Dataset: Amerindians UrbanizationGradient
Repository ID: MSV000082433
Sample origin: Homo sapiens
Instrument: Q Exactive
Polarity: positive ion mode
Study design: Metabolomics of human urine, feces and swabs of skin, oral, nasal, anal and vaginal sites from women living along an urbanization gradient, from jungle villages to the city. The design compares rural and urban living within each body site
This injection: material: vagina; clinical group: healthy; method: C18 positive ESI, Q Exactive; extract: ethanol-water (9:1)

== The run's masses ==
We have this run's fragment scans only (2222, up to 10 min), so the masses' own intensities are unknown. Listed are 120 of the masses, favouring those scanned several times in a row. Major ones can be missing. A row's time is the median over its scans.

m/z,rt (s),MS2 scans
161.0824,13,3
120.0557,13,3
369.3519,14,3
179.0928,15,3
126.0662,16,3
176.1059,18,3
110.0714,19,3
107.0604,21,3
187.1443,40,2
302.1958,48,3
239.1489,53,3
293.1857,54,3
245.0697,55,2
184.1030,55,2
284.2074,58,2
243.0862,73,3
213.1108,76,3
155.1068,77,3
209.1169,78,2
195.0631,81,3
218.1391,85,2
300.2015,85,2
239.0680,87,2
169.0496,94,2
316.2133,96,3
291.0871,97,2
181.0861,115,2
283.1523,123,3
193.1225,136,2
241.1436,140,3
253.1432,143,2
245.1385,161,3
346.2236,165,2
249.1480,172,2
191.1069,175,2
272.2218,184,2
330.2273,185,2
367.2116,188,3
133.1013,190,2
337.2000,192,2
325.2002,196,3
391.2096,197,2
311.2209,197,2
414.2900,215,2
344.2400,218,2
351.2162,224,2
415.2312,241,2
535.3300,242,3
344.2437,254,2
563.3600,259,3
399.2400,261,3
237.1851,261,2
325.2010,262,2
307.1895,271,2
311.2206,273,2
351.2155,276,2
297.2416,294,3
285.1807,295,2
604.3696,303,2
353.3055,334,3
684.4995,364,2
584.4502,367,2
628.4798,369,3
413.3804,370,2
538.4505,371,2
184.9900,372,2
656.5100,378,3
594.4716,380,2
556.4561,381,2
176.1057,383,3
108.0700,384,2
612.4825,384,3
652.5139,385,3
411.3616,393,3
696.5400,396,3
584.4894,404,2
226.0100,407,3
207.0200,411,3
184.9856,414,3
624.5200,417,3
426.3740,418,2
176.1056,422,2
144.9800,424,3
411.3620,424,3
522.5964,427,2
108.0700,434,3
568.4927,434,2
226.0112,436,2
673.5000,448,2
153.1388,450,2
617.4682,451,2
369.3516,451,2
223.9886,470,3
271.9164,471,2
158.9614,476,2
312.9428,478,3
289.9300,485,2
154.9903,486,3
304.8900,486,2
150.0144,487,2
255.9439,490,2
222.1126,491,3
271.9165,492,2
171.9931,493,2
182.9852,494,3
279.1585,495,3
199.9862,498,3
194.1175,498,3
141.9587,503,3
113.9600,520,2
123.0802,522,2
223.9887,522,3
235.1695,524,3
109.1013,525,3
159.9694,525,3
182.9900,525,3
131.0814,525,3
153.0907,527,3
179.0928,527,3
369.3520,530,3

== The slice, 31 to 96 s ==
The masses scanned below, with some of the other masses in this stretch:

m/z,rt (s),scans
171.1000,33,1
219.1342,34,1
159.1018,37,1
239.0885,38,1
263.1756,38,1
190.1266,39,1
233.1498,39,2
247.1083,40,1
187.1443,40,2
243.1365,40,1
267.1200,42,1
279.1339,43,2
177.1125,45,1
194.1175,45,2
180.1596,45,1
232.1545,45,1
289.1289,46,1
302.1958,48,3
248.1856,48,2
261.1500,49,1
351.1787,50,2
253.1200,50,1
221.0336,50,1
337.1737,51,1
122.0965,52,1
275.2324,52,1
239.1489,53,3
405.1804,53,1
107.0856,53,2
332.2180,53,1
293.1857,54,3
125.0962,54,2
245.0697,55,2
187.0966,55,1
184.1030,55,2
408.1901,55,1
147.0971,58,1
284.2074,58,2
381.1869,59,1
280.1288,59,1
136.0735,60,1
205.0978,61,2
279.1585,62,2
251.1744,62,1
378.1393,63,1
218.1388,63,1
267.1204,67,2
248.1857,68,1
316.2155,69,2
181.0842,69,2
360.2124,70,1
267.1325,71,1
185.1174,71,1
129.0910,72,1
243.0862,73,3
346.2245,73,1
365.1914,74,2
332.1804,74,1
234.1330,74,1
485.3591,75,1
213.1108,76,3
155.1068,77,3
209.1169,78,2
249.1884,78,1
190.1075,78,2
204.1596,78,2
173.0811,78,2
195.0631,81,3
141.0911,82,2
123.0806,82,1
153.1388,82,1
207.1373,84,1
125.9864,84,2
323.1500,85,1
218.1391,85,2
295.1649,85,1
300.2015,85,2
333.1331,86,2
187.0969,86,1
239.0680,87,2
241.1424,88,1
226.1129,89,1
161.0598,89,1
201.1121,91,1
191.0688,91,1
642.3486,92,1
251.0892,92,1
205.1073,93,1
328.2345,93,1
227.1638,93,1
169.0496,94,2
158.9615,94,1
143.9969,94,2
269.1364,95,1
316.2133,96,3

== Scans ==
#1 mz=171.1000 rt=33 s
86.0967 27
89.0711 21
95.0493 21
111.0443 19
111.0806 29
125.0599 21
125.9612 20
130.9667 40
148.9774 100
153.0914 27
No annotation.

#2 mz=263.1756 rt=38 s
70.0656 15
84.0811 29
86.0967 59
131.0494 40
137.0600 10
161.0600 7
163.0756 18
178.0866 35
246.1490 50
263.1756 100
Ion formula C15H23N2O2+; adduct and structure open. (p = 0.99).
Peaks:
263.1756: C15H23N2O2+ (precursor)
246.1490: C15H20NO2+ (NH3 lost)
178.0866: C10H12NO2+ (C5H11N lost)
163.0756: C10H11O2+ (C5H12N2 lost)
161.0600: C10H9O2+ (C5H14N2 lost)
137.0600: C8H9O2+ (C7H14N2 lost)
131.0494: C9H7O+ (C6H16N2O lost)
86.0967: C5H12N+ (C10H11NO2 lost)
84.0811: C5H10N+ (C10H13NO2 lost)
70.0656: C4H8N+ (C11H15NO2 lost)

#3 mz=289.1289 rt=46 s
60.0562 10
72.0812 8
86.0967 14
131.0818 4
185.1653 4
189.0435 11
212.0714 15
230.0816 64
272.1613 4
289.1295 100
Ion formula probably C14H17N4O3+. (p = 0.58).
Peaks:
289.1295: C14H17N4O3+ (precursor)
230.0816: C13H12NO3+ (CH5N3 lost)
212.0714: C13H10NO2+ (CH7N3O lost)
189.0435: C10H7NO3+•
131.0818: C5H11N2O2+ (C9H6N2O lost)
86.0967: C5H12N+
72.0812: C4H10N+

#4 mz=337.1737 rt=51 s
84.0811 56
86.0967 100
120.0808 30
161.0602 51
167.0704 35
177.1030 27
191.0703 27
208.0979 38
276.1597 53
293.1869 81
Ion formula C15H26N2NaO5+; adduct and structure open. This ion alone may not settle the call. (p = 0.96).
Peaks:
208.0979: C11H14NO3+
177.1030: C10H13N2O+
167.0704: C9H11O3+ (C6H15N2NaO2 lost)
161.0602: C10H9O2+
120.0808: C8H10N+
86.0967: C5H12N+
84.0811: C5H10N+

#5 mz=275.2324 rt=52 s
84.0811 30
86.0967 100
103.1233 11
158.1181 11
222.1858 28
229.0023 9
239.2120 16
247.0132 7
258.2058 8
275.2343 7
Ion C14H31N2O3+, likely [M+H]+ of C14H30N2O3; structure open. (p = 0.75).
Peaks:
275.2343: C14H31N2O3+ (precursor)
258.2058: C14H28NO3+ (NH3 lost)
239.2120: C14H27N2O+ (2 H2O lost)
222.1858: C14H24NO+ (2 H2O + NH3 lost)
158.1181: C8H16NO2+ (C6H15NO lost)
103.1233: C5H15N2+ (C9H16O3 lost)
86.0967: C5H12N+ (C9H19NO3 lost)
84.0811: C5H10N+ (C9H21NO3 lost)

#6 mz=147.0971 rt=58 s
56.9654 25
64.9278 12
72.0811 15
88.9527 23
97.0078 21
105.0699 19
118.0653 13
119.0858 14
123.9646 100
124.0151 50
Small ions: 72.0811 C4H10N+.

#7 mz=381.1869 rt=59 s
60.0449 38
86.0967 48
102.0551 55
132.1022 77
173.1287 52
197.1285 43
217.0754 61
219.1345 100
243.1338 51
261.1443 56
Ion C15H29N2O9+, likely [M+H]+ of C15H28N2O9; structure open. (p = 0.95). Likely class: Carboxylic acids and derivatives.
Peaks:
261.1443: C11H21N2O5+ (C4H8O4 lost)
243.1338: C11H19N2O4+ (C4H10O5 lost)
219.1345: C9H19N2O4+ (C6H10O5 lost)
197.1285: C10H17N2O2+ (C5H12O7 lost)
173.1287: C8H17N2O2+
132.1022: C6H14NO2+
102.0551: C4H8NO2+
86.0967: C5H12N+
60.0449: C2H6NO+

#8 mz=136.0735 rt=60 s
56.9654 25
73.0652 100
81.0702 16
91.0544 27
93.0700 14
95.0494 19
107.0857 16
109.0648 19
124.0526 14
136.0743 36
Ion formula C6H11NNaO+; adduct and structure open. This ion alone may not settle the call. (p = 0.97).
Peaks:
136.0743: C6H11NNaO+ (precursor)
95.0494: C6H7O+
81.0702: C6H9+ (H2NNaO lost)
73.0652: C4H9O+ (C2H2NNa lost)

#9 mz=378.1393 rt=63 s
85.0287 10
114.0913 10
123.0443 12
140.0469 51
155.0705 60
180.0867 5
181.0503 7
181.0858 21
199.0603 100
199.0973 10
Ion formula C15H24NO10+; adduct and structure open. (p = 1.00).
Peaks:
199.0973: C10H15O4+ (C5H9NO6 lost)
199.0603: C9H11O5+ (C6H13NO5 lost)
181.0858: C10H13O3+ (C5H11NO7 lost)
181.0503: C9H9O4+ (C6H15NO6 lost)
180.0867: C6H14NO5+ (C9H10O5 lost)
155.0705: C8H11O3+
140.0469: C7H8O3+•
123.0443: C7H7O2+
85.0287: C4H5O2+

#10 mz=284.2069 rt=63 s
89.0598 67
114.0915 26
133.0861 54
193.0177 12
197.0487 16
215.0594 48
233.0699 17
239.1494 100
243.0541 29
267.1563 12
Ion formula C12H30NO6+; adduct and structure open. (p = 0.93). Likely class: Organooxygen compounds.
Peaks:
239.1494: C10H23O6+ (C2H7N lost)
89.0598: C4H9O2+

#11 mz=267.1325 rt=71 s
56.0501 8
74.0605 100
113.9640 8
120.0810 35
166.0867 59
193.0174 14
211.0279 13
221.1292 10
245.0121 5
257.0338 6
[M+H]+ of C13H18N2O4. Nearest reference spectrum H-Thr-Phe-OH, CC(O)C(N)C(=O)NC(Cc1ccccc1)C(=O)O; the fit is partial, so an isomer is as likely. (Organic acids and derivatives / Carboxylic acids and derivatives).
Peaks:
221.1292: C12H17N2O2+ (CH2O2 lost)
166.0867: C9H12NO2+ (C4H7NO2 lost)
120.0810: C8H10N+ (C5H9NO4 lost)
74.0605: C3H8NO+ (C10H11NO3 lost)
56.0501: C3H6N+

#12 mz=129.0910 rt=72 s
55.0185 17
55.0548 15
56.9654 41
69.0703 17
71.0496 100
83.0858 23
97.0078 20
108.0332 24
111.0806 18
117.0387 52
Ion C7H13O2+, likely [M+H]+ of C7H12O2; structure open. (p = 0.93).
Peaks:
111.0806: C7H11O+ (H2O lost)
83.0858: C6H11+ (CH2O2 lost)
71.0496: C4H7O+ (C3H6O lost)
69.0703: C5H9+ (C2H4O2 lost)
55.0548: C4H7+ (C3H6O2 lost)
55.0185: C3H3O+ (C4H10O lost)

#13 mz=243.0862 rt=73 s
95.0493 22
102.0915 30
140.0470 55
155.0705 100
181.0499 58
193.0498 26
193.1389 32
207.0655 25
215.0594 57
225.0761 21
Ion C11H15O6+, likely [M+H]+ of C11H14O6; structure open. (p = 0.99).
Peaks:
225.0761: C11H13O5+ (H2O lost)
207.0655: C11H11O4+ (2 H2O lost)
193.0498: C10H9O4+
181.0499: C9H9O4+ (C2H6O2 lost)
155.0705: C8H11O3+ (C3H4O3 lost)
140.0470: C7H8O3+•
95.0493: C6H7O+ (C5H8O5 lost)
Candidates for C11H14O6 [M+H]+, with the chance of each:
0.44 2,3-dihydroxy-1-(4-hydroxy-3,5-dimethoxyphenyl)propan-1-one, COc1cc(C(=O)C(O)CO)cc(OC)c1O
0.03 3,3-dihydroxy-1-(4-hydroxy-3,5-dimethoxyphenyl)propan-1-one, COc1cc(C(=O)CC(O)O)cc(OC)c1O
0.03 methyl 2-hydroxy-2-(4-hydroxy-3,5-dimethoxyphenyl)acetate, COC(=O)C(O)c1cc(OC)c(O)c(OC)c1
0.50 none of these

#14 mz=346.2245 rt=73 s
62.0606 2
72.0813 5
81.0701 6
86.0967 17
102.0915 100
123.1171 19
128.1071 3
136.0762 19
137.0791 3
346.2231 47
Ion C17H32NO6+, likely [M+H]+ of C17H31NO6; structure open. (p = 0.96).
Peaks:
346.2231: C17H32NO6+ (precursor)
136.0762: C8H10NO+
123.1171: C9H15+
102.0915: C5H12NO+
86.0967: C5H12N+
81.0701: C6H9+
72.0813: C4H10N+
Candidates for C17H31NO6 [M+H]+, with the chance of each:
0.16 CC1(C)CC(OC(=O)CCC(=O)OCCO)CC(C)(C)N1CCO (in silico)
0.05 CC1(C)CC(OCCOC(=O)CCC(=O)O)CC(C)(C)N1CCO (in silico)
0.79 none of these

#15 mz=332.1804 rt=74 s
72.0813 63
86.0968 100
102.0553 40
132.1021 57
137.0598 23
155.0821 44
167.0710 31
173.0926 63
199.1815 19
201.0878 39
Ion C14H26N3O6+, likely [M+H]+ of C14H25N3O6; structure open. (p = 0.97).
Peaks:
201.0878: C8H13N2O4+ (C6H13NO2 lost)
199.1815: C11H23N2O+ (C3H3NO5 lost)
173.0926: C7H13N2O3+ (C7H13NO3 lost)
167.0710: C9H11O3+ (C5H15N3O3 lost)
155.0821: C7H11N2O2+ (C7H15NO4 lost)
137.0598: C8H9O2+ (C6H17N3O4 lost)
132.1021: C6H14NO2+
102.0553: C4H8NO2+
86.0968: C5H12N+
72.0813: C4H10N+

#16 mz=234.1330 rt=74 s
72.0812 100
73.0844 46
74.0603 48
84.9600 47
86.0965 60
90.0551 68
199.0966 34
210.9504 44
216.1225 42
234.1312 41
Ion C10H20NO5+, likely [M+H]+ of C10H19NO5; structure open. (p = 1.00).
Peaks:
234.1312: C10H20NO5+ (precursor)
216.1225: C10H18NO4+ (H2O lost)
199.0966: C10H15O4+ (H2O + NH3 lost)
90.0551: C3H8NO2+ (C7H12O3 lost)
86.0965: C5H12N+ (C5H8O5 lost)
74.0603: C3H8NO+ (C7H12O4 lost)
72.0812: C4H10N+ (C6H10O5 lost)
Candidates for C10H19NO5 [M+H]+, with the chance of each:
0.48 Hopantenic acid, CC(C)(CO)C(O)C(=O)NCCCC(=O)O
0.05 CC(O)C(C)(C)C(O)C(=O)NCCC(=O)O
0.04 CC(O)C(NC(=O)CCCCCO)C(=O)O (in silico)
0.43 none of these

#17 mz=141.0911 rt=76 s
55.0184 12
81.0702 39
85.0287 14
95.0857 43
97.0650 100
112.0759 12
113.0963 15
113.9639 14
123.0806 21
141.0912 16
Ion formula C8H13O2+; adduct and structure open. (p = 1.00).
Peaks:
141.0912: C8H13O2+ (precursor)
113.0963: C7H13O+ (CO lost)
97.0650: C6H9O+ (C2H4O lost)
95.0857: C7H11+ (CH2O2 lost)
85.0287: C4H5O2+ (C4H8 lost)
81.0702: C6H9+ (C2H4O2 lost)
55.0184: C3H3O+ (C5H10O lost)

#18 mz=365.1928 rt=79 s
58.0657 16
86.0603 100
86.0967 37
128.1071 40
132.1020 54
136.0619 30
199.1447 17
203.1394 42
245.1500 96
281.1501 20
Ion C15H29N2O8+, likely [M+H]+ of C15H28N2O8; structure open. (p = 0.95). Likely class: Carboxylic acids and derivatives.
Peaks:
281.1501: C14H21N2O4+
245.1500: C11H21N2O4+ (C4H8O4 lost)
203.1394: C9H19N2O3+ (C6H10O5 lost)
199.1447: C10H19N2O2+ (C5H10O6 lost)
132.1020: C6H14NO2+
128.1071: C7H14NO+
86.0967: C5H12N+
86.0603: C4H8NO+
58.0657: C3H8N+

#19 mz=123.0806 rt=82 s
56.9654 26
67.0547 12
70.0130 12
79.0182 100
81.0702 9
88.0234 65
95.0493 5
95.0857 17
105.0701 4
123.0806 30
Ion C8H11O+, likely [M+H]+ of C8H10O; structure open. (p = 0.98).
Peaks:
105.0701: C8H9+ (H2O lost)
95.0857: C7H11+ (CO lost)
95.0493: C6H7O+ (C2H4 lost)
81.0702: C6H9+ (C2H2O lost)
79.0182: C5H3O+ (C3H8 lost)
67.0547: C5H7+ (C3H4O lost)

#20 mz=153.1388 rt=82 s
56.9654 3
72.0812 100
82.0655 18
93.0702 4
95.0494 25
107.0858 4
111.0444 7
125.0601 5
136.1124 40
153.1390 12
Ion formula C9H17N2+; adduct and structure open. (p = 1.00).
Peaks:
153.1390: C9H17N2+ (precursor)
136.1124: C9H14N+ (NH3 lost)
107.0858: C8H11+ (CH6N2 lost)
93.0702: C7H9+ (C2H8N2 lost)
82.0655: C5H8N+ (C4H9N lost)
72.0812: C4H10N+ (C5H7N lost)

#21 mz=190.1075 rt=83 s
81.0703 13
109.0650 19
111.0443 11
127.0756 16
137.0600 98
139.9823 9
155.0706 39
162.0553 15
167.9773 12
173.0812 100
Ion C8H16NO4+, likely [M+NH4]+ of C8H12O4; structure open. (p = 0.95).
Peaks:
173.0812: C8H13O4+ (NH3 lost)
155.0706: C8H11O3+ (H2O + NH3 lost)
137.0600: C8H9O2+ (2 H2O + NH3 lost)
127.0756: C7H11O2+ (CH5NO2 lost)
111.0443: C6H7O2+
109.0650: C7H9O+
81.0703: C6H9+ (C2H7NO4 lost)

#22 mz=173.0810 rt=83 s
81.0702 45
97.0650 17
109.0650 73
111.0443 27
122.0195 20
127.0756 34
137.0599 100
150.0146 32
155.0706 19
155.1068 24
Comes out with scan 21, and together they fit one molecule, C8H12O4, as [M+NH4]+ there and [M+H]+ here. The ion is then C8H13O4+.
Peaks:
155.0706: C8H11O3+ (H2O lost)
137.0599: C8H9O2+ (2 H2O lost)
127.0756: C7H11O2+ (CH2O2 lost)
111.0443: C6H7O2+ (C2H6O2 lost)
109.0650: C7H9O+ (CH2O2 + H2O lost)
97.0650: C6H9O+ (C2H4O3 lost)
81.0702: C6H9+ (C2H4O4 lost)

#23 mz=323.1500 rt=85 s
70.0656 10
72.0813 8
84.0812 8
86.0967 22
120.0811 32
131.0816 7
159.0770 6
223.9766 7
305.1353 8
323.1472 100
Small ions: 120.0811 C8H10N+, 86.0967 C5H12N+, 84.0812 C5H10N+, 72.0813 C4H10N+, 70.0656 C4H8N+. Formula candidates: C18H19N4O2+ 0.17.

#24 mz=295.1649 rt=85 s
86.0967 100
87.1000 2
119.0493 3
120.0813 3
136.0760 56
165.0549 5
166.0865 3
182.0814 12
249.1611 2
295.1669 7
[M+H]+ of Ile-Tyr (C15H22N2O4); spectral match. CCC(C)C(N)C(=O)NC(Cc1ccc(O)cc1)C(=O)O A positional isomer or stereoisomer could give the same spectrum.
Peaks:
295.1669: C15H23N2O4+ (precursor)
182.0814: C9H12NO3+ (C6H11NO lost)
165.0549: C9H9O3+ (C6H14N2O lost)
136.0760: C8H10NO+ (C7H13NO3 lost)
120.0813: C8H10N+ (C7H13NO4 lost)
119.0493: C8H7O+ (C7H16N2O3 lost)
86.0967: C5H12N+

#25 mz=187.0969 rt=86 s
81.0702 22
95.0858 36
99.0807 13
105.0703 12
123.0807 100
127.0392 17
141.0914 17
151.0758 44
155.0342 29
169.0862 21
Ion formula C9H15O4+; adduct and structure open. (p = 1.00).
Peaks:
169.0862: C9H13O3+ (H2O lost)
151.0758: C9H11O2+ (2 H2O lost)
141.0914: C8H13O2+ (CH2O2 lost)
127.0392: C6H7O3+ (C3H8O lost)
105.0703: C8H9+
99.0807: C6H11O+ (C3H4O3 lost)
95.0858: C7H11+ (C2H4O4 lost)
81.0702: C6H9+ (C3H6O4 lost)

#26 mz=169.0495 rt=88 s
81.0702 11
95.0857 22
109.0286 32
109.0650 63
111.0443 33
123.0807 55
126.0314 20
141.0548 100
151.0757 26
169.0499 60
Ion C8H9O4+, likely [M+H]+ of C8H8O4; structure open. (p = 0.96).
Peaks:
169.0499: C8H9O4+ (precursor)
141.0548: C7H9O3+ (CO lost)
126.0314: C6H6O3+•
111.0443: C6H7O2+ (C2H2O2 lost)
109.0286: C6H5O2+ (C2H4O2 lost)
81.0702: C6H9+ (C2O4 lost)
Candidates for C8H8O4 [M+H]+, with the chance of each:
0.18 2,6-Dimethoxyquinone, COC1=CC(=O)C=C(OC)C1=O
0.14 2,5-Dimethoxy-1,4-benzoquinone, COC1=CC(=O)C(OC)=CC1=O
0.05 4,5-dimethoxycyclohexa-3,5-diene-1,2-dione, COC1=CC(=O)C(=O)C=C1OC
0.04 3,5-dimethoxycyclohexa-3,5-diene-1,2-dione, COC1=CC(=O)C(=O)C(OC)=C1
0.59 none of these

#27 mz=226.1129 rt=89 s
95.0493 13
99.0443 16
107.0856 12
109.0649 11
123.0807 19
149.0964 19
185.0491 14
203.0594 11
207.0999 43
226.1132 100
Not annotated.

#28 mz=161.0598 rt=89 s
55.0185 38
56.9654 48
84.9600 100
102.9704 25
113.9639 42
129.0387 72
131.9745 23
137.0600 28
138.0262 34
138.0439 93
Ion formula probably C10H9O2+. This ion alone may not settle the call. Much of the strong signal is not assigned to this ion.

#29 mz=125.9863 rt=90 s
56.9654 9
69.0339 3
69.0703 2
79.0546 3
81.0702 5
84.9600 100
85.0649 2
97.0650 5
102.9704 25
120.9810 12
Likely calcium adduct ion: CaC3H4NO2+. (p = 0.65)

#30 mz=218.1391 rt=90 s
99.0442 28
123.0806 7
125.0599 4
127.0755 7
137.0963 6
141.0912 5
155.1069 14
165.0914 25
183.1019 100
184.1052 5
Ion C10H20NO4+, likely [M+NH4]+ of C10H16O4; structure open. (p = 0.99).
Peaks:
183.1019: C10H15O3+ (H2O + NH3 lost)
165.0914: C10H13O2+ (2 H2O + NH3 lost)
155.1069: C9H15O2+ (CH5NO2 lost)
141.0912: C8H13O2+ (C2H7NO2 lost)
137.0963: C9H13O+
127.0755: C7H11O2+ (C3H9NO2 lost)
99.0442: C5H7O2+ (C5H13NO2 lost)
Candidates for C10H16O4 [M+NH4]+, with the chance of each:
0.18 6,9-dioxo-decanoic acid, CC(=O)CCC(=O)CCCCC(=O)O
0.82 none of these

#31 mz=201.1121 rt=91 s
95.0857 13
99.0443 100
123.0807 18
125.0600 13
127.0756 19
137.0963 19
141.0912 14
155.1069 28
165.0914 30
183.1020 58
Ion C10H17O4+, likely [M+H]+ of C10H16O4; structure open. (p = 0.92).
Peaks:
183.1020: C10H15O3+ (H2O lost)
165.0914: C10H13O2+ (2 H2O lost)
155.1069: C9H15O2+ (CH2O2 lost)
141.0912: C8H13O2+ (C2H4O2 lost)
137.0963: C9H13O+ (CH2O2 + H2O lost)
127.0756: C7H11O2+ (C3H6O2 lost)
125.0600: C7H9O2+ (C3H8O2 lost)
99.0443: C5H7O2+ (C5H10O2 lost)
95.0857: C7H11+ (C3H6O4 lost)
Candidates for C10H16O4 [M+H]+, with the chance of each:
0.31 6,9-dioxo-decanoic acid, CC(=O)CCC(=O)CCCCC(=O)O
0.69 none of these

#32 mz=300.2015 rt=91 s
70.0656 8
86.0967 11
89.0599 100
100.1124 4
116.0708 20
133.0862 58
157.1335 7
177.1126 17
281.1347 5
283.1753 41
Ion formula C12H30NO7+; adduct and structure open. (p = 1.00). Likely class: Organooxygen compounds.
Peaks:
283.1753: C12H27O7+ (NH3 lost)
89.0599: C4H9O2+

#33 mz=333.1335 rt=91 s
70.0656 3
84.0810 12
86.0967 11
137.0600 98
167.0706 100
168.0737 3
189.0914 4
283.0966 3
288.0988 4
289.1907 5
The ion at 167.0706 would be the monomer if this is a proton-bound dimer. Small ions: 86.0967 C5H12N+, 84.0810 C5H10N+.

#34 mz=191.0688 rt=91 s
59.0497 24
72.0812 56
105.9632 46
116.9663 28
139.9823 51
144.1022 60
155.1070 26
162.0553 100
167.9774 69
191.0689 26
Ion formula probably C9H12NaO3+. This scan alone may not settle the call. Much of the strong signal is not assigned to this ion.

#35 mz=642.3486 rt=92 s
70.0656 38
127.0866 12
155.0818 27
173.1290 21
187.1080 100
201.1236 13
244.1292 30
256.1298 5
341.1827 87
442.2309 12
Ion C28H48N7O10+, likely [M+H]+ of C28H47N7O10; structure open. (p = 0.89). Likely class: Polypeptides.
Peaks:
442.2309: C19H32N5O7+
201.1236: C9H17N2O3+
187.1080: C8H15N2O3+
173.1290: C8H17N2O2+
155.0818: C7H11N2O2+
127.0866: C6H11N2O+
70.0656: C4H8N+
Candidates for C28H47N7O10 [M+H]+, with the chance of each:
0.14 CC(NC(=O)C1CCCN1C(=O)CNC(=O)C1CCCN1C(=O)C(NC(=O)C(NC(=O)C(N)C(C)O)C(C)C)C(C)O)C(=O)O (in silico)
0.86 none of these

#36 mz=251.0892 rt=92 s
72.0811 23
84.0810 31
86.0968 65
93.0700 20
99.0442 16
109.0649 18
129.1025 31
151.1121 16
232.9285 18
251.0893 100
Small ions: 93.0700 C7H9+, 86.0968 C5H12N+, 84.0810 C5H10N+, 72.0811 C4H10N+.

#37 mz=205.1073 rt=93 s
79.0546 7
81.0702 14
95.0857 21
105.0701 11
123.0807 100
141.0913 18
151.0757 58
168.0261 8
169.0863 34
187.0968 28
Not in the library, but it fragments like Hydroxysebacic acid (O=C(O)CCCCCCC(O)CC(=O)O) offset by -14.0157 = -CH2. 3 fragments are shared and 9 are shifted. That gives C9H16O5 ([M+H]+). The scaffold is a hypothesis.
Peaks:
187.0968: C9H15O4+ (H2O lost)
169.0863: C9H13O3+ (2 H2O lost)
151.0757: C9H11O2+ (3 H2O lost)
141.0913: C8H13O2+ (CH2O2 + H2O lost)
105.0701: C8H9+
95.0857: C7H11+ (C2H6O5 lost)
81.0702: C6H9+ (C3H8O5 lost)
79.0546: C6H7+

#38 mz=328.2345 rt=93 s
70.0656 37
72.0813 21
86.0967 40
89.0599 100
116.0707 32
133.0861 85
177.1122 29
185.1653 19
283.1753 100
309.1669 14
Ion formula probably C14H34NO7+. (p = 0.70).
Peaks:
283.1753: C12H27O7+ (C2H7N lost)
177.1122: C8H17O4+
89.0599: C4H9O2+

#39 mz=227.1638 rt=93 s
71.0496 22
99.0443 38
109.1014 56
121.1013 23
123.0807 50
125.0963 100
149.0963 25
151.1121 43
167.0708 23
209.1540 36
Neutral losses: H2O to 209.1540. Small ions: 109.1014 C8H13+.

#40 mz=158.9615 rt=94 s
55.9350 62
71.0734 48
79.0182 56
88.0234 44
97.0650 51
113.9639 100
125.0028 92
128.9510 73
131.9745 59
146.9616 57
Likely salt cluster ion. This scan alone may not settle the call. (p = 0.95)

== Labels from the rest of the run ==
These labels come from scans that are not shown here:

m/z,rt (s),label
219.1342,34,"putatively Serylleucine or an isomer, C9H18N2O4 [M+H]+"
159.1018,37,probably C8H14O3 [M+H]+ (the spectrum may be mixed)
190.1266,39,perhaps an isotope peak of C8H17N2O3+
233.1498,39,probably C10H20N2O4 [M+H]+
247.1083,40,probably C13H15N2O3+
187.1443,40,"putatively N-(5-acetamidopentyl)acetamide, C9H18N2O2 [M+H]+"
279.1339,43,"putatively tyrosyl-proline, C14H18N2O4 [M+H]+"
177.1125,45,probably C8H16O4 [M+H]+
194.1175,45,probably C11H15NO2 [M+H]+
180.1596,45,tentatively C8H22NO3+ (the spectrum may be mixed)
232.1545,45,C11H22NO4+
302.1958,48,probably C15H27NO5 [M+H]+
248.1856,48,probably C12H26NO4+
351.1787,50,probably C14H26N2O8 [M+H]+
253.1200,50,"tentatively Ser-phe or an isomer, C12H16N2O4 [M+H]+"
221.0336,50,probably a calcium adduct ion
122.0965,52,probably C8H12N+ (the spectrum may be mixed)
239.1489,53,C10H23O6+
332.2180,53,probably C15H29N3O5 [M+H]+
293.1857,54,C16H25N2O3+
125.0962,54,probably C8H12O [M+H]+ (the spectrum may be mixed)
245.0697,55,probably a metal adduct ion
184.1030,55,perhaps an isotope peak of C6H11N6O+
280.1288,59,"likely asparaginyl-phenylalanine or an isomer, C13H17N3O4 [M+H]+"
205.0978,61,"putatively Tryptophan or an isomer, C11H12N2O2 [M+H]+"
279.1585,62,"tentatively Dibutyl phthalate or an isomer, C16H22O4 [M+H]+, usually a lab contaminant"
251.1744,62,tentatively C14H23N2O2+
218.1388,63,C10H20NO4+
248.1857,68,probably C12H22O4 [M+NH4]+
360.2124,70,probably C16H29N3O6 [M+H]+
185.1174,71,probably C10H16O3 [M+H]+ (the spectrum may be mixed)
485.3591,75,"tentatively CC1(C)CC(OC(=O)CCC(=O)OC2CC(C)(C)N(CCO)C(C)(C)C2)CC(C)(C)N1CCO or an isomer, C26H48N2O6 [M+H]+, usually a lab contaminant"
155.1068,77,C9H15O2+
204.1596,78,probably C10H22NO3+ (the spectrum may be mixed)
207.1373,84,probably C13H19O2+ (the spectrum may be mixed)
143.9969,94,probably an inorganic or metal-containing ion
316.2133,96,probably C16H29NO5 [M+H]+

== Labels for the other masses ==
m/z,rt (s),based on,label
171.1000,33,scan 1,unknown
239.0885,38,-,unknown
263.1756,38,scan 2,C15H23N2O2+
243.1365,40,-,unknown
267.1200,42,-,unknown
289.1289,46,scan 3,tentatively C14H17N4O3+
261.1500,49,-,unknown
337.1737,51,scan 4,probably C15H26N2NaO5+
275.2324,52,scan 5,probably C14H30N2O3 [M+H]+
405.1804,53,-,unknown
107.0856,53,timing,probably [M+H-H2O]+ of the molecule that gives 125.0962 (C8H12O)
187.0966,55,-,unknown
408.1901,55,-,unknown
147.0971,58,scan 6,unknown
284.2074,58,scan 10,C12H30NO6+
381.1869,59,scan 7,probably C15H28N2O9 [M+H]+
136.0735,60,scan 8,probably C6H11NNaO+
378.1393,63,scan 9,C15H24NO10+
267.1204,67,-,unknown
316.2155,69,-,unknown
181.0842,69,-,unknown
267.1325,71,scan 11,"tentatively H-Thr-Phe-OH or an isomer, C13H18N2O4 [M+H]+"
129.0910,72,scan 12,probably C7H12O2 [M+H]+
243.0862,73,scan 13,probably C11H14O6 [M+H]+
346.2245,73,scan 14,probably C17H31NO6 [M+H]+
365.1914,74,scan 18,probably C15H28N2O8 [M+H]+
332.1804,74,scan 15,probably C14H25N3O6 [M+H]+
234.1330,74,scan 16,probably C10H19NO5 [M+H]+
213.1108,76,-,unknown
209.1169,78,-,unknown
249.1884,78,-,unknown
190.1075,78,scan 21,probably C8H12O4 [M+NH4]+
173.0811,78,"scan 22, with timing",probably [M+H]+ of the molecule that gives 190.1075 (C8H12O4)
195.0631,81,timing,probably [M+Na]+ of the molecule that gives 190.1075 (C8H12O4)
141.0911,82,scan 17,C8H13O2+
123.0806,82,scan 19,probably C8H10O [M+H]+
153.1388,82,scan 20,C9H17N2+
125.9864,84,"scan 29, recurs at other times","probably a calcium adduct ion (perhaps background, or a peak's tail)"
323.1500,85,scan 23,unknown
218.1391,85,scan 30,probably C10H16O4 [M+NH4]+
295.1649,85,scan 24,"putatively Ile-Tyr or an isomer, C15H22N2O4 [M+H]+"
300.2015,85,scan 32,C12H30NO7+
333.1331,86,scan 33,unknown
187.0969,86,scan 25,C9H15O4+
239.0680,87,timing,probably [M+K]+ of the molecule that gives 201.1121 (C10H16O4)
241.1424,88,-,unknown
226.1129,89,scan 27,unknown
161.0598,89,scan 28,tentatively C10H9O2+ (the spectrum may be mixed)
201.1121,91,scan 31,probably C10H16O4 [M+H]+
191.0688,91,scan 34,tentatively C9H12NaO3+ (the spectrum may be mixed)
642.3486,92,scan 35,probably C28H47N7O10 [M+H]+
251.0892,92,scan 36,unknown
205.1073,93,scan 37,probably C9H16O5 [M+H]+
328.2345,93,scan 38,tentatively C14H34NO7+
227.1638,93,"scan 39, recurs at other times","unknown (perhaps background, or a peak's tail)"
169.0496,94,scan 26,probably C8H8O4 [M+H]+
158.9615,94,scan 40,probably a salt cluster ion
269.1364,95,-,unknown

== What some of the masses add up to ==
- At 54 s, 2 masses probably come from one molecule, C8H12O: 125.0962 [M+H]+ and 107.0856 [M+H-H2O]+.
- At 78 s, 3 masses probably come from one molecule, C8H12O4: 190.1075 [M+NH4]+, 173.0811 [M+H]+ and 195.0631 [M+Na]+.
- At 91 s, 2 masses probably come from one molecule, C10H16O4: 201.1121 [M+H]+ and 239.0680 [M+K]+.